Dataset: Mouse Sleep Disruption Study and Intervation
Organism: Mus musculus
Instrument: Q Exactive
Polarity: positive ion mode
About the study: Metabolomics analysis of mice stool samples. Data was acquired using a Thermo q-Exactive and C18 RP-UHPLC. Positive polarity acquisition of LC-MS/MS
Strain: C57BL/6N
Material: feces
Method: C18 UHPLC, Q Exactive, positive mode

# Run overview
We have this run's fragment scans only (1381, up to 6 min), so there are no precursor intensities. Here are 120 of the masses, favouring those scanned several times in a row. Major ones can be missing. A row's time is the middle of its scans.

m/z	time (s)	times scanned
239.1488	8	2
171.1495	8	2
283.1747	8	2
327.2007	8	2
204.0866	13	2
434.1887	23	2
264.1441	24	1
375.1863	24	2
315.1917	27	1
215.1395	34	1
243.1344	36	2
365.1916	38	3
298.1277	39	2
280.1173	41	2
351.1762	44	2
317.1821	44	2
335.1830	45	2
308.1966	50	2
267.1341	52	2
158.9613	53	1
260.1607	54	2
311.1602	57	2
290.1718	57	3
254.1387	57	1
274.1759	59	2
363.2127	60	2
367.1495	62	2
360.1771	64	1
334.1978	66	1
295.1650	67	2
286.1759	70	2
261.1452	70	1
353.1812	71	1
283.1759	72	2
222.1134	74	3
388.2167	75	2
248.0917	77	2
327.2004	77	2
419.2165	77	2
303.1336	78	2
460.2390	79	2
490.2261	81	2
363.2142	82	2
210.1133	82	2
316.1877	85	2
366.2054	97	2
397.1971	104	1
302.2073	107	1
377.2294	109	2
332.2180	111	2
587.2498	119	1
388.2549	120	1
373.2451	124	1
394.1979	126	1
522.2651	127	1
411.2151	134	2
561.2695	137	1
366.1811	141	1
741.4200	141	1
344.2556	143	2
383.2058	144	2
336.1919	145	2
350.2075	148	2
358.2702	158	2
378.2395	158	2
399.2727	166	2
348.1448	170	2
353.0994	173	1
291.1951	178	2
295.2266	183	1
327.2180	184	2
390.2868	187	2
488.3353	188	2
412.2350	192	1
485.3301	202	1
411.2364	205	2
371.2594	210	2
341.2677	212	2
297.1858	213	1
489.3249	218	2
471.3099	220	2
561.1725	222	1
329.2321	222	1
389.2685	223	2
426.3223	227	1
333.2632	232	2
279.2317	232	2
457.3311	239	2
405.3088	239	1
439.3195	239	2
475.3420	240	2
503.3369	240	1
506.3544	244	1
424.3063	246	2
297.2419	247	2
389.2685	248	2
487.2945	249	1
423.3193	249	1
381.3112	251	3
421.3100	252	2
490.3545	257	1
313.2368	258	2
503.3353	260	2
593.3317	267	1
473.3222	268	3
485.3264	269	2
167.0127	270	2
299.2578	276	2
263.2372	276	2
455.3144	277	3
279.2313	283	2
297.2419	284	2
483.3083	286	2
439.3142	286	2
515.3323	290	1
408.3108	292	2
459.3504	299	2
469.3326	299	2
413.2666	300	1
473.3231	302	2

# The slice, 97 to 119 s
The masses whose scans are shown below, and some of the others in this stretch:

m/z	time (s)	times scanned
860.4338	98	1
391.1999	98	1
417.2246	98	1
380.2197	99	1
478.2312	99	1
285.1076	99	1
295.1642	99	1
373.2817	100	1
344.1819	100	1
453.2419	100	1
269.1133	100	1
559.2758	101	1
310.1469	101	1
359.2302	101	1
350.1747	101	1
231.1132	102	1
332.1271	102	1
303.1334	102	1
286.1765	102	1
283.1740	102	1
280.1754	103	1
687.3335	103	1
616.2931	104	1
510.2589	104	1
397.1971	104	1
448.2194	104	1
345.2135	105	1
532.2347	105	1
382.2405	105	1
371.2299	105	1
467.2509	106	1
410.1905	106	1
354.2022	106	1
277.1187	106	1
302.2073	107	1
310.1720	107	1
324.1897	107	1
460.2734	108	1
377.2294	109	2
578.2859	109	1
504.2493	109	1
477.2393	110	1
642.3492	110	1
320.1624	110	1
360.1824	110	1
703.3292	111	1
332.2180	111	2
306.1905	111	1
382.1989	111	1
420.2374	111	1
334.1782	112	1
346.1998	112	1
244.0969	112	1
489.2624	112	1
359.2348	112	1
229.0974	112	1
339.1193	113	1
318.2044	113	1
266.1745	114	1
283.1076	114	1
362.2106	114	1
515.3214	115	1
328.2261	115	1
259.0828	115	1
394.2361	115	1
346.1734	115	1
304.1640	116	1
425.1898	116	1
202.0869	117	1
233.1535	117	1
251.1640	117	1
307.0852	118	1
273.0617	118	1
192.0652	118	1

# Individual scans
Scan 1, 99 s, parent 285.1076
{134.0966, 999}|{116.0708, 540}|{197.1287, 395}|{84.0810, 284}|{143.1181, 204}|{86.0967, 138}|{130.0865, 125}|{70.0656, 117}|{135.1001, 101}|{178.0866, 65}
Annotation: Formula C12H16N2O6 ([M+H]+), rings plus double bonds: 6. No structure assigned.
Annotated peaks:
  197.1287 C10H17N2O2+ (C2O4 lost)
  178.0866 C10H12NO2+
  134.0966 C9H12N+
  116.0708 C5H10NO2+
  86.0967 C5H12N+
  84.0810 C5H10N+
  70.0656 C4H8N+

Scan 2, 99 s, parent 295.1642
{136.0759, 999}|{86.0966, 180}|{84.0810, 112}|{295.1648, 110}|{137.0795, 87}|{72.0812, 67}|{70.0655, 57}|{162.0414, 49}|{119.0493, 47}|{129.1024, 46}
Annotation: Level 2: H-Tyr-Leu-OH | C15H22N2O4 | [M+H]+ | CC(C)CC(NC(=O)C(N)Cc1ccc(O)cc1)C(=O)O Ambiguous: H-Tyr-Ile-OH (CCC(C)C(NC(=O)C(N)Cc1ccc(O)cc1)C(=O)O) fits too. Compound class: Organic acids and derivatives > Carboxylic acids and derivatives.
Annotated peaks:
  295.1648 C15H23N2O4+ (precursor)
  136.0759 C8H10NO+
  119.0493 C8H7O+
  86.0966 C5H12N+
  84.0810 C5H10N+
  72.0812 C4H10N+
  70.0655 C4H8N+

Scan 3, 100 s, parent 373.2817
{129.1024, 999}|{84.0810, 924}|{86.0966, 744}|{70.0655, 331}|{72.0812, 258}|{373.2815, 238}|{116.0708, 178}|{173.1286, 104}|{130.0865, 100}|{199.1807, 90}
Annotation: [M+H]+ of C18H36N4O4; a weak lead is Lys-Ile-Leu, CCC(C)C(NC(=O)C(N)CCCCN)C(=O)NC(CC(C)C)C(=O)O or something close to it. Likely class: Polypeptides.
Annotated peaks:
  373.2815 C18H37N4O4+ (precursor)
  199.1807 C11H23N2O+
  173.1286 C8H17N2O2+
  116.0708 C5H10NO2+
  86.0966 C5H12N+
  84.0810 C5H10N+
  72.0812 C4H10N+
  70.0655 C4H8N+

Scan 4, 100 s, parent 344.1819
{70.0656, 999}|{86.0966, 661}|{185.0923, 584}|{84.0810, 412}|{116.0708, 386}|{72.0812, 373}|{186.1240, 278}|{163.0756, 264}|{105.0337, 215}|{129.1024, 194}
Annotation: Ion C15H26N3O6+, likely [M+H]+ of C15H25N3O6; structure open.
Annotated peaks:
  186.1240 C8H16N3O2+
  185.0923 C8H13N2O3+
  163.0756 C10H11O2+
  116.0708 C5H10NO2+
  105.0337 C7H5O+
  86.0966 C5H12N+
  84.0810 C5H10N+
  72.0812 C4H10N+
  70.0656 C4H8N+

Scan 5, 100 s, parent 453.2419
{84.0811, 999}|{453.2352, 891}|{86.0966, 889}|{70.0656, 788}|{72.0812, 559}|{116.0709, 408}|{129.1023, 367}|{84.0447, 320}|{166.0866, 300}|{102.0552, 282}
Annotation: Fragments with one fitting formula: 116.0709 C5H10NO2+, 102.0552 C4H8NO2+, 86.0966 C5H12N+, 84.0811 C5H10N+, 84.0447 C4H6NO+, 72.0812 C4H10N+, 70.0656 C4H8N+. Often a marker: 86.0966 (leucine or isoleucine immonium), 84.0811 (lysine or pipecolate immonium), 84.0447 (glutamate or glutamine fragment); isomers are possible. Formula candidates: C23H37N2O5S+ 0.17.

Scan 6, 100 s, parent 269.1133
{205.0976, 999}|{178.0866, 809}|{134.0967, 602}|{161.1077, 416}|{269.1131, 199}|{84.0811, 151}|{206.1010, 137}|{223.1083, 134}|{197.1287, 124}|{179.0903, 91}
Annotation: Ion C12H17N2O5+, likely [M+H]+ of C12H16N2O5; structure open. Likely class: Carboxylic acids and derivatives.
Candidates for C12H16N2O5 [M+H]+, with the chance of each:
  NC(CCCCn1c(C=O)ccc1C(=O)O)C(=O)O (in silico) 0.18
  other 0.82
Annotated peaks:
  269.1131 C12H17N2O5+ (precursor)
  223.1083 C11H15N2O3+ (CH2O2 lost)
  205.0976 C11H13N2O2+ (CH2O2 + H2O lost)
  197.1287 C10H17N2O2+ (C2O3 lost)
  178.0866 C10H12NO2+ (C2H5NO3 lost)
  161.1077 C10H13N2+
  134.0967 C9H12N+
  84.0811 C5H10N+

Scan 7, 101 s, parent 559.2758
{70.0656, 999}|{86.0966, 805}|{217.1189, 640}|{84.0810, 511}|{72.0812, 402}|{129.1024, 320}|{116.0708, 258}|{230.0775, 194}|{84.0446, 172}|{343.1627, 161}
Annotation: Ion C23H39N6O10+, likely [M+H]+ of C23H38N6O10; structure open. Likely class: Polypeptides.
Annotated peaks:
  343.1627 C14H23N4O6+
  230.0775 C8H12N3O5+
  116.0708 C5H10NO2+
  86.0966 C5H12N+
  84.0810 C5H10N+
  84.0446 C4H6NO+
  72.0812 C4H10N+
  70.0656 C4H8N+

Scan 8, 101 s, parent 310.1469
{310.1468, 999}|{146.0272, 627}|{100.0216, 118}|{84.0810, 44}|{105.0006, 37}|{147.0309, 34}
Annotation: Best formula C16H23NO3S as [M+H]+; not identified further.
Annotated peaks:
  310.1468 C16H24NO3S+ (precursor)
  146.0272 C5H8NO2S+
  105.0006 C3H5O2S+
  100.0216 C4H6NS+
  84.0810 C5H10N+

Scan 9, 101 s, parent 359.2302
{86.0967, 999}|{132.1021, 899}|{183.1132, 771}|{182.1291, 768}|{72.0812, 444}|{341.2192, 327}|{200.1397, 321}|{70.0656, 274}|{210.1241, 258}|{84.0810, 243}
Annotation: [M+H]+ of C16H30N4O5; a weak lead is Gln-Val-Leu, CC(C)CC(NC(=O)C(NC(=O)C(N)CCC(N)=O)C(C)C)C(=O)O or something close to it.
Candidates for C16H30N4O5 [M+H]+, with the chance of each:
  Gln-Val-Leu, CC(C)CC(NC(=O)C(NC(=O)C(N)CCC(N)=O)C(C)C)C(=O)O 0.33
  Gln-Val-Ile, CCC(C)C(NC(=O)C(NC(=O)C(N)CCC(N)=O)C(C)C)C(=O)O 0.12
  other 0.55
Annotated peaks:
  341.2192 C16H29N4O4+ (H2O lost)
  210.1241 C10H16N3O2+
  200.1397 C9H18N3O2+
  183.1132 C9H15N2O2+
  182.1291 C9H16N3O+
  132.1021 C6H14NO2+
  86.0967 C5H12N+
  84.0810 C5H10N+
  72.0812 C4H10N+
  70.0656 C4H8N+

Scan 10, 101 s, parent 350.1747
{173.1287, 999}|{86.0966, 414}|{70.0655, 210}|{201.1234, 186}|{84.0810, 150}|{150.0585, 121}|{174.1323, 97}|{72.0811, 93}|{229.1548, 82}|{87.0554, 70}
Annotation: Ion C14H28N3O5S+, likely [M+H]+ of C14H27N3O5S; structure open. Likely class: Carboxylic acids and derivatives.
Annotated peaks:
  229.1548 C11H21N2O3+
  201.1234 C9H17N2O3+
  173.1287 C8H17N2O2+
  150.0585 C5H12NO2S+
  87.0554 C3H7N2O+
  86.0966 C5H12N+
  84.0810 C5H10N+
  72.0811 C4H10N+
  70.0655 C4H8N+

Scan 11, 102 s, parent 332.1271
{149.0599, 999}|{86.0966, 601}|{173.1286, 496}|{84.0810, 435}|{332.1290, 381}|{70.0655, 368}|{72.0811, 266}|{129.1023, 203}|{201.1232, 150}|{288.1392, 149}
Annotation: Appears at about the same time as scan 8, and the two masses fit one molecule, C16H23NO3S, as [M+H]+ there and [M+Na]+ here. Going by this scan only: Neutral losses: CO2 to 288.1392. Fragments with one fitting formula: 86.0966 C5H12N+, 84.0810 C5H10N+, 72.0811 C4H10N+, 70.0655 C4H8N+. Often a marker: 86.0966 (leucine or isoleucine immonium), 84.0810 (lysine or pipecolate immonium), 70.0655 (proline immonium); isomers are possible. Formula candidates: C13H22N3O5S+ 0.22.

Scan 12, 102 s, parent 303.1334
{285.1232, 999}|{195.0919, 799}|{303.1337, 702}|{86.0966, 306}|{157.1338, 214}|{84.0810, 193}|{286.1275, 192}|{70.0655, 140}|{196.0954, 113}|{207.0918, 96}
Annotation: [M+H]+ of C16H18N2O4; best candidate, uncertain: Aspergillspin B, OCC(O)C(O)CC(O)c1nccc2c1[nH]c1ccccc12.
Candidates for C16H18N2O4 [M+H]+, with the chance of each:
  Aspergillspin B, OCC(O)C(O)CC(O)c1nccc2c1[nH]c1ccccc12 0.65
  other 0.35
Annotated peaks:
  303.1337 C16H19N2O4+ (precursor)
  285.1232 C16H17N2O3+ (H2O lost)
  207.0918 C14H11N2+
  195.0919 C13H11N2+
  86.0966 C5H12N+
  84.0810 C5H10N+
  70.0655 C4H8N+

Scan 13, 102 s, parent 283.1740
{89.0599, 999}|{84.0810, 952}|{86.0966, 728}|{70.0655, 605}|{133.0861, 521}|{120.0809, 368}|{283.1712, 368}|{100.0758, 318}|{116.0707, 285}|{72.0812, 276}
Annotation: Fragments with one fitting formula: 116.0707 C5H10NO2+, 89.0599 C4H9O2+, 86.0966 C5H12N+, 84.0810 C5H10N+, 72.0812 C4H10N+, 70.0655 C4H8N+. Often a marker: 89.0599 (polyethylene glycol unit), 86.0966 (leucine or isoleucine immonium), 84.0810 (lysine or pipecolate immonium); isomers are possible.

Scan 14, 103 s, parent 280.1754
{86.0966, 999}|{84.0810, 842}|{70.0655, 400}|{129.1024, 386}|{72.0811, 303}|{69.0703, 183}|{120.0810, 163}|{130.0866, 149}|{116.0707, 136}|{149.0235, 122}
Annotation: Best ion formula, uncertain: C12H26NO6+. Another ion of the same compound would help confirm this.
Annotated peaks:
  116.0707 C5H10NO2+
  86.0966 C5H12N+
  84.0810 C5H10N+
  72.0811 C4H10N+
  70.0655 C4H8N+
  69.0703 C5H9+

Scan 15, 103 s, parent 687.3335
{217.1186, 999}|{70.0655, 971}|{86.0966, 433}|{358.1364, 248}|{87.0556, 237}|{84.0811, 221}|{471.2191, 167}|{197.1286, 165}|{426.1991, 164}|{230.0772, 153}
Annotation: Ion C28H47N8O12+, likely [M+H]+ of C28H46N8O12; structure open. Likely class: Polypeptides.
Annotated peaks:
  197.1286 C10H17N2O2+
  87.0556 C3H7N2O+
  86.0966 C5H12N+
  84.0811 C5H10N+
  70.0655 C4H8N+

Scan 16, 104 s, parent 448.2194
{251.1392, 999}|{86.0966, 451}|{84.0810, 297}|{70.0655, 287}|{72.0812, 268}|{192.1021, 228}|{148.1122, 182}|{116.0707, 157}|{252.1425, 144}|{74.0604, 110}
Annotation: Fragments with one fitting formula: 148.1122 C10H14N+, 116.0707 C5H10NO2+, 86.0966 C5H12N+, 84.0810 C5H10N+, 74.0604 C3H8NO+, 72.0812 C4H10N+, 70.0655 C4H8N+. Often a marker: 86.0966 (leucine or isoleucine immonium), 84.0810 (lysine or pipecolate immonium), 70.0655 (proline immonium); isomers are possible.

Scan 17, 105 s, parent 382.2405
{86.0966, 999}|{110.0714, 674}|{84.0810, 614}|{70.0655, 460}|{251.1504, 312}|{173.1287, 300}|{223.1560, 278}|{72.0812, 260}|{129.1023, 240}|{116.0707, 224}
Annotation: Fragments with one fitting formula: 116.0707 C5H10NO2+, 86.0966 C5H12N+, 84.0810 C5H10N+, 72.0812 C4H10N+, 70.0655 C4H8N+. Often a marker: 86.0966 (leucine or isoleucine immonium), 84.0810 (lysine or pipecolate immonium), 70.0655 (proline immonium); isomers are possible.

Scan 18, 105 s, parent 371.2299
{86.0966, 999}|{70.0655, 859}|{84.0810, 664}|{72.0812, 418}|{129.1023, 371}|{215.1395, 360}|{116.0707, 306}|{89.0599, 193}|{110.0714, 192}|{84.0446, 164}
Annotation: Ion C17H31N4O5+, likely [M+H]+ of C17H30N4O5; structure open. Another ion of the same compound would help confirm this.
Annotated peaks:
  215.1395 C10H19N2O3+
  116.0707 C5H10NO2+
  110.0714 C5H8N3+
  86.0966 C5H12N+
  84.0810 C5H10N+
  84.0446 C4H6NO+
  72.0812 C4H10N+
  70.0655 C4H8N+

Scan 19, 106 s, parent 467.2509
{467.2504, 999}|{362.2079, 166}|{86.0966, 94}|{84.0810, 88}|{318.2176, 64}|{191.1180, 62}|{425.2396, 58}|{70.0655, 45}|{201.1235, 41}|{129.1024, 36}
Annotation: Best ion formula, uncertain: C22H35N4O7+.
Annotated peaks:
  467.2504 C22H35N4O7+ (precursor)
  425.2396 C20H33N4O6+ (C2H2O lost)
  362.2079 C19H28N3O4+
  318.2176 C18H28N3O2+
  201.1235 C9H17N2O3+
  191.1180 C11H15N2O+
  86.0966 C5H12N+
  84.0810 C5H10N+
  70.0655 C4H8N+

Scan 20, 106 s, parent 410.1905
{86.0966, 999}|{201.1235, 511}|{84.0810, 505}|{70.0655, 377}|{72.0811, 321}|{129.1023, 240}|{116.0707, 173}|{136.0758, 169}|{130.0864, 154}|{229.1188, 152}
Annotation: [M+H]+ of C19H27N3O7; a weak lead is Asp-Ile-Tyr, CCC(C)C(NC(=O)C(N)CC(=O)O)C(=O)NC(Cc1ccc(O)cc1)C(=O)O or something close to it. Likely class: Polypeptides.
Candidates for C19H27N3O7 [M+H]+, with the chance of each:
  Asp-Ile-Tyr, CCC(C)C(NC(=O)C(N)CC(=O)O)C(=O)NC(Cc1ccc(O)cc1)C(=O)O 0.32
  Asp-Leu-Tyr, CC(C)CC(NC(=O)C(N)CC(=O)O)C(=O)NC(Cc1ccc(O)cc1)C(=O)O 0.08
  other 0.60
Annotated peaks:
  229.1188 C10H17N2O4+
  201.1235 C9H17N2O3+
  136.0758 C8H10NO+
  116.0707 C5H10NO2+
  86.0966 C5H12N+
  84.0810 C5H10N+
  72.0811 C4H10N+
  70.0655 C4H8N+

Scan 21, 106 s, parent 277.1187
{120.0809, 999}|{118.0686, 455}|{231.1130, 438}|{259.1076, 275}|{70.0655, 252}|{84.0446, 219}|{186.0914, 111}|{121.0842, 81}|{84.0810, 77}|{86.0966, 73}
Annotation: [M+H]+ of C14H16N2O4; a weak lead is 3-(5-benzyl-3,6-dioxopiperazin-2-yl)propanoic acid, O=C(O)CCC1NC(=O)C(Cc2ccccc2)NC1=O or something close to it. Likely class: Carboxylic acids and derivatives.
Annotated peaks:
  259.1076 C14H15N2O3+ (H2O lost)
  231.1130 C13H15N2O2+ (CH2O2 lost)
  186.0914 C12H12NO+ (C2H5NO3 lost)
  86.0966 C5H12N+
  84.0810 C5H10N+
  84.0446 C4H6NO+
  70.0655 C4H8N+

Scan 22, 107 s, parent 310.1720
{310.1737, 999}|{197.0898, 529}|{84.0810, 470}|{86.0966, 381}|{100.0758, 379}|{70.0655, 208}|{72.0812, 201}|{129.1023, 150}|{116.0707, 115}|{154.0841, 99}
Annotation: Ion C13H25N3NaO4+, likely [M+Na]+ of C13H25N3O4; structure open.
Annotated peaks:
  310.1737 C13H25N3NaO4+ (precursor)
  197.0898 C7H14N2NaO3+
  154.0841 C6H13NNaO2+
  116.0707 C5H10NO2+
  100.0758 C5H10NO+
  86.0966 C5H12N+
  84.0810 C5H10N+
  72.0812 C4H10N+
  70.0655 C4H8N+

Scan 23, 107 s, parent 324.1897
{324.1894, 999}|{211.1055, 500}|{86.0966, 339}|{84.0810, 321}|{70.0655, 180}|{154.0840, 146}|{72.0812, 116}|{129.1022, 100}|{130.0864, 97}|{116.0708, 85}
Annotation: Ion C14H27N3NaO4+, likely [M+Na]+ of C14H27N3O4; structure open.
Annotated peaks:
  324.1894 C14H27N3NaO4+ (precursor)
  211.1055 C8H16N2NaO3+
  154.0840 C6H13NNaO2+
  116.0708 C5H10NO2+
  86.0966 C5H12N+
  84.0810 C5H10N+
  72.0812 C4H10N+
  70.0655 C4H8N+

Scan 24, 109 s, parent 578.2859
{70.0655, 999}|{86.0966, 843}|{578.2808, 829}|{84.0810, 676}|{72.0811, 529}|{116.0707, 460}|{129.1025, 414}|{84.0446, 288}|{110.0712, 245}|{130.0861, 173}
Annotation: Fragments with one fitting formula: 116.0707 C5H10NO2+, 86.0966 C5H12N+, 84.0810 C5H10N+, 84.0446 C4H6NO+, 72.0811 C4H10N+, 70.0655 C4H8N+. Often a marker: 86.0966 (leucine or isoleucine immonium), 84.0810 (lysine or pipecolate immonium), 84.0446 (glutamate or glutamine fragment); isomers are possible.

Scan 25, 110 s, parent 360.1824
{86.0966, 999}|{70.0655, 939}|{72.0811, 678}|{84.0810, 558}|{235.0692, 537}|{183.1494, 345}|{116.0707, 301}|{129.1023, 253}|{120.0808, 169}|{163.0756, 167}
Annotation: The ion is C20H26NO5+. This scan alone may not settle the call.
Candidates for C20H22O5 [M+NH4]+, with the chance of each:
  Di(propylene glycol) dibenzoate, CC(COCC(C)OC(=O)c1ccccc1)OC(=O)c1ccccc1 0.24
  other 0.76
Annotated peaks:
  163.0756 C10H11O2+
  116.0707 C5H10NO2+
  86.0966 C5H12N+
  84.0810 C5H10N+
  72.0811 C4H10N+
  70.0655 C4H8N+

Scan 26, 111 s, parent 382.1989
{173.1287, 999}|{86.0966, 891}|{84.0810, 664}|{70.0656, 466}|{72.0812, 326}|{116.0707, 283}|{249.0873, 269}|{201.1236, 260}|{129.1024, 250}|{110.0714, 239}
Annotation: Ion C18H28N3O6+, likely [M+H]+ of C18H27N3O6; structure open. Likely class: Polypeptides.
Annotated peaks:
  249.0873 C12H13N2O4+
  201.1236 C9H17N2O3+
  173.1287 C8H17N2O2+
  116.0707 C5H10NO2+
  110.0714 C5H8N3+
  86.0966 C5H12N+
  84.0810 C5H10N+
  72.0812 C4H10N+
  70.0656 C4H8N+

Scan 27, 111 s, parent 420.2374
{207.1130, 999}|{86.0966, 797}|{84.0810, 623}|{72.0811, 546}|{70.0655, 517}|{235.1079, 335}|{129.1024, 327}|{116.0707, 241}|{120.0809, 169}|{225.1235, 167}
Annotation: Fragments with one fitting formula: 116.0707 C5H10NO2+, 86.0966 C5H12N+, 84.0810 C5H10N+, 72.0811 C4H10N+, 70.0655 C4H8N+. Often a marker: 86.0966 (leucine or isoleucine immonium), 84.0810 (lysine or pipecolate immonium), 70.0655 (proline immonium); isomers are possible.

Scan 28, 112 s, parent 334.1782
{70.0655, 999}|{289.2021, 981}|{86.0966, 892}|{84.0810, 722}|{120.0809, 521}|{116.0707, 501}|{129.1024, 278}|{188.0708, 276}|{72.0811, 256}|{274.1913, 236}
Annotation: Ion C14H28N3O4S+, likely [M+H]+ of C14H27N3O4S; structure open. This scan alone may not settle the call.
Candidates for C14H27N3O4S [M+H]+, with the chance of each:
  Ala-Ile-Met, CCC(C)C(NC(=O)C(C)N)C(=O)NC(CCSC)C(=O)O 0.26
  Ala-Leu-Met, CSCCC(NC(=O)C(CC(C)C)NC(=O)C(C)N)C(=O)O 0.07
  other 0.67
Annotated peaks:
  116.0707 C5H10NO2+
  86.0966 C5H12N+
  84.0810 C5H10N+
  72.0811 C4H10N+
  70.0655 C4H8N+

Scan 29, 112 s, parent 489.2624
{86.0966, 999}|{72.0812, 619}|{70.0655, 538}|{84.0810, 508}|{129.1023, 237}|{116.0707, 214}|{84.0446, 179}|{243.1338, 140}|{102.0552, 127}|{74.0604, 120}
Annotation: Fragments with one fitting formula: 116.0707 C5H10NO2+, 102.0552 C4H8NO2+, 86.0966 C5H12N+, 84.0810 C5H10N+, 84.0446 C4H6NO+, 74.0604 C3H8NO+, 72.0812 C4H10N+, 70.0655 C4H8N+. Often a marker: 86.0966 (leucine or isoleucine immonium), 84.0810 (lysine or pipecolate immonium), 84.0446 (glutamate or glutamine fragment); isomers are possible. Formula candidates: C23H41N2O7S+ 0.09.

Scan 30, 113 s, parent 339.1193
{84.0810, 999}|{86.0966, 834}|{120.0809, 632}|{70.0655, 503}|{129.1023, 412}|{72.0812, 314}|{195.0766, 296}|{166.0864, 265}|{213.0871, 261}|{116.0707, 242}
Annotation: Fragments with one fitting formula: 116.0707 C5H10NO2+, 86.0966 C5H12N+, 84.0810 C5H10N+, 72.0812 C4H10N+, 70.0655 C4H8N+. Often a marker: 86.0966 (leucine or isoleucine immonium), 84.0810 (lysine or pipecolate immonium), 70.0655 (proline immonium); isomers are possible. Formula candidates: C15H19N2O7+ 0.14.

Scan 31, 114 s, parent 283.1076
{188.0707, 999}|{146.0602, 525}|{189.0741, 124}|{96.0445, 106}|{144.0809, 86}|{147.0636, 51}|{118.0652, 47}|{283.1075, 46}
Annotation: The ion is C16H15N2O3+. This scan alone may not settle the call.
Candidates for C16H15N2O3 [M]+, with the chance of each:
  O=C(O)C(Cc1c[nH]c2ccccc12)[n+]1cccc(O)c1 (in silico) 0.18
  other 0.82
Annotated peaks:
  283.1075 C16H15N2O3+ (precursor)
  188.0707 C11H10NO2+ (C5H5NO lost)
  146.0602 C9H8NO+
  144.0809 C10H10N+
  118.0652 C8H8N+
  96.0445 C5H6NO+

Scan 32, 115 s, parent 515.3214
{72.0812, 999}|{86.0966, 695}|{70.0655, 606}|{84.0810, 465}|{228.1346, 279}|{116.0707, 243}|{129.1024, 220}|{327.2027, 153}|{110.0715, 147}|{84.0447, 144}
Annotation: Fragments with one fitting formula: 116.0707 C5H10NO2+, 86.0966 C5H12N+, 84.0810 C5H10N+, 84.0447 C4H6NO+, 72.0812 C4H10N+, 70.0655 C4H8N+. Often a marker: 86.0966 (leucine or isoleucine immonium), 84.0810 (lysine or pipecolate immonium), 70.0655 (proline immonium); isomers are possible.

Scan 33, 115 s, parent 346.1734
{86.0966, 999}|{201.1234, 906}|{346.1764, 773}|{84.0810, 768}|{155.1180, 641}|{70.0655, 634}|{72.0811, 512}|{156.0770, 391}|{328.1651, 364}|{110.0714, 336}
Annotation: Best ion formula, uncertain: C18H24N3O4+.
Annotated peaks:
  346.1764 C18H24N3O4+ (precursor)
  328.1651 C18H22N3O3+ (H2O lost)
  201.1234 C9H17N2O3+
  156.0770 C6H10N3O2+
  155.1180 C8H15N2O+
  110.0714 C5H8N3+
  86.0966 C5H12N+
  84.0810 C5H10N+
  72.0811 C4H10N+
  70.0655 C4H8N+

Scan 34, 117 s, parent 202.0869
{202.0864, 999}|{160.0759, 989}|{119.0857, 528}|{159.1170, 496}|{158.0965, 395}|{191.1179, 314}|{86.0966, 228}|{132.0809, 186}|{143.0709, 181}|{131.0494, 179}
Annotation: Ion C12H12NO2+, likely [M+H]+ of C12H11NO2; structure open.
Annotated peaks:
  202.0864 C12H12NO2+ (precursor)
  160.0759 C10H10NO+ (C2H2O lost)
  158.0965 C11H12N+ (CO2 lost)
  132.0809 C9H10N+ (C3H2O2 lost)
  131.0494 C9H7O+ (C3H5NO lost)
  119.0857 C9H11+ (C3HNO2 lost)

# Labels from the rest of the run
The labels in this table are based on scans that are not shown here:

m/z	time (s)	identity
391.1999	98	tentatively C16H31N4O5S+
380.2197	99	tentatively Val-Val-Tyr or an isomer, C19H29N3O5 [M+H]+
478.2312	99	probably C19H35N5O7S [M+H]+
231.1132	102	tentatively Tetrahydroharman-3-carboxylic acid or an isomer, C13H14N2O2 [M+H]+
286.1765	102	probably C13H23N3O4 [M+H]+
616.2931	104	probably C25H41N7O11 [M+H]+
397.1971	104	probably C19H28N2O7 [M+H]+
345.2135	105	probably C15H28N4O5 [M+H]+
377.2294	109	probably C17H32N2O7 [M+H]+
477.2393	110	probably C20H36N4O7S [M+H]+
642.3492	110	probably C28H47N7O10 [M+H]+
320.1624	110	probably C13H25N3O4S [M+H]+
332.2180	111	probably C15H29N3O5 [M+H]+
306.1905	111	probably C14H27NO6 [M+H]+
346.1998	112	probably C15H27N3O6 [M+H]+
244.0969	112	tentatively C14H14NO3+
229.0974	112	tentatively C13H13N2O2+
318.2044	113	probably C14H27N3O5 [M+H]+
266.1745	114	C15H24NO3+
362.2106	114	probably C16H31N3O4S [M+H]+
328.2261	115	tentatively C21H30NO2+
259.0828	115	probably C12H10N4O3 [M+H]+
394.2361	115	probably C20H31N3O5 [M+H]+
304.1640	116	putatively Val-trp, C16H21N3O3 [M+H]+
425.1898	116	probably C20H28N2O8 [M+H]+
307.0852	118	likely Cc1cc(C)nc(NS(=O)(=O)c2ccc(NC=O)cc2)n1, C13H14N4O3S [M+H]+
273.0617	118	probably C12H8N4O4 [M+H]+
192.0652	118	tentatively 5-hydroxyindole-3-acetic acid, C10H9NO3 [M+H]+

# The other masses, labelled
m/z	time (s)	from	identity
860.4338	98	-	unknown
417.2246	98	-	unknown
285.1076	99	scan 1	probably C12H16N2O6 [M+H]+
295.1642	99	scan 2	putatively H-Tyr-Leu-OH or an isomer, C15H22N2O4 [M+H]+
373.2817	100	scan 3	tentatively Lys-Ile-Leu or an isomer, C18H36N4O4 [M+H]+
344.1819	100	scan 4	probably C15H25N3O6 [M+H]+
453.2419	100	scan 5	unknown
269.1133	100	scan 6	probably C12H16N2O5 [M+H]+
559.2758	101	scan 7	probably C23H38N6O10 [M+H]+
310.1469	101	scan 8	probably C16H23NO3S [M+H]+
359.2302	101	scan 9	tentatively Gln-Val-Leu or an isomer, C16H30N4O5 [M+H]+
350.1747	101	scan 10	probably C14H27N3O5S [M+H]+
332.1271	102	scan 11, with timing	probably [M+Na]+ of the molecule that gives 310.1469 (C16H23NO3S)
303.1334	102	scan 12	tentatively Aspergillspin B, C16H18N2O4 [M+H]+
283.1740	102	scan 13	unknown
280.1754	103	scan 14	tentatively C12H26NO6+
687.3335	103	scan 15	probably C28H46N8O12 [M+H]+
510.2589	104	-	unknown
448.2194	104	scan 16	unknown
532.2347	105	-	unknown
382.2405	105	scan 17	unknown
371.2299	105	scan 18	probably C17H30N4O5 [M+H]+
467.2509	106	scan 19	tentatively C22H35N4O7+
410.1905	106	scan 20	tentatively Asp-Ile-Tyr or an isomer, C19H27N3O7 [M+H]+
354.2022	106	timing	probably [M+Na]+ of the molecule that gives 332.2180 (C15H29N3O5)
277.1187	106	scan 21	tentatively 3-(5-benzyl-3,6-dioxopiperazin-2-yl)propanoic acid or an isomer, C14H16N2O4 [M+H]+
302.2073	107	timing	probably [M+H]+ of the molecule that gives 324.1897 (C14H27N3O4)
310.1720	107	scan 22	probably C13H25N3O4 [M+Na]+
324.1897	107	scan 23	probably C14H27N3O4 [M+Na]+
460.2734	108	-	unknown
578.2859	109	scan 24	unknown
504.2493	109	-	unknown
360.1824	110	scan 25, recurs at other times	probably C20H26NO5+ (perhaps background, or a peak's tail)
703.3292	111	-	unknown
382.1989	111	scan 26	probably C18H27N3O6 [M+H]+
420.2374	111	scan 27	unknown
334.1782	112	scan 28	probably C14H27N3O4S [M+H]+
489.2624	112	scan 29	unknown
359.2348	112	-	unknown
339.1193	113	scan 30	unknown
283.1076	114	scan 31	probably C16H15N2O3+
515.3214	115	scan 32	unknown
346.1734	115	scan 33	tentatively C18H24N3O4+
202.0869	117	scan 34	probably C12H11NO2 [M+H]+
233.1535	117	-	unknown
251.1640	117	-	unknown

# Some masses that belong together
- At 101 s, 2 masses probably come from one molecule, C16H23NO3S: 310.1469 [M+H]+ and 332.1271 [M+Na]+.
- At 107 s, 2 masses probably come from one molecule, C14H27N3O4: 324.1897 [M+Na]+ and 302.2073 [M+H]+.
- At 111 s, 2 masses probably come from one molecule, C15H29N3O5: 332.2180 [M+H]+ and 354.2022 [M+Na]+.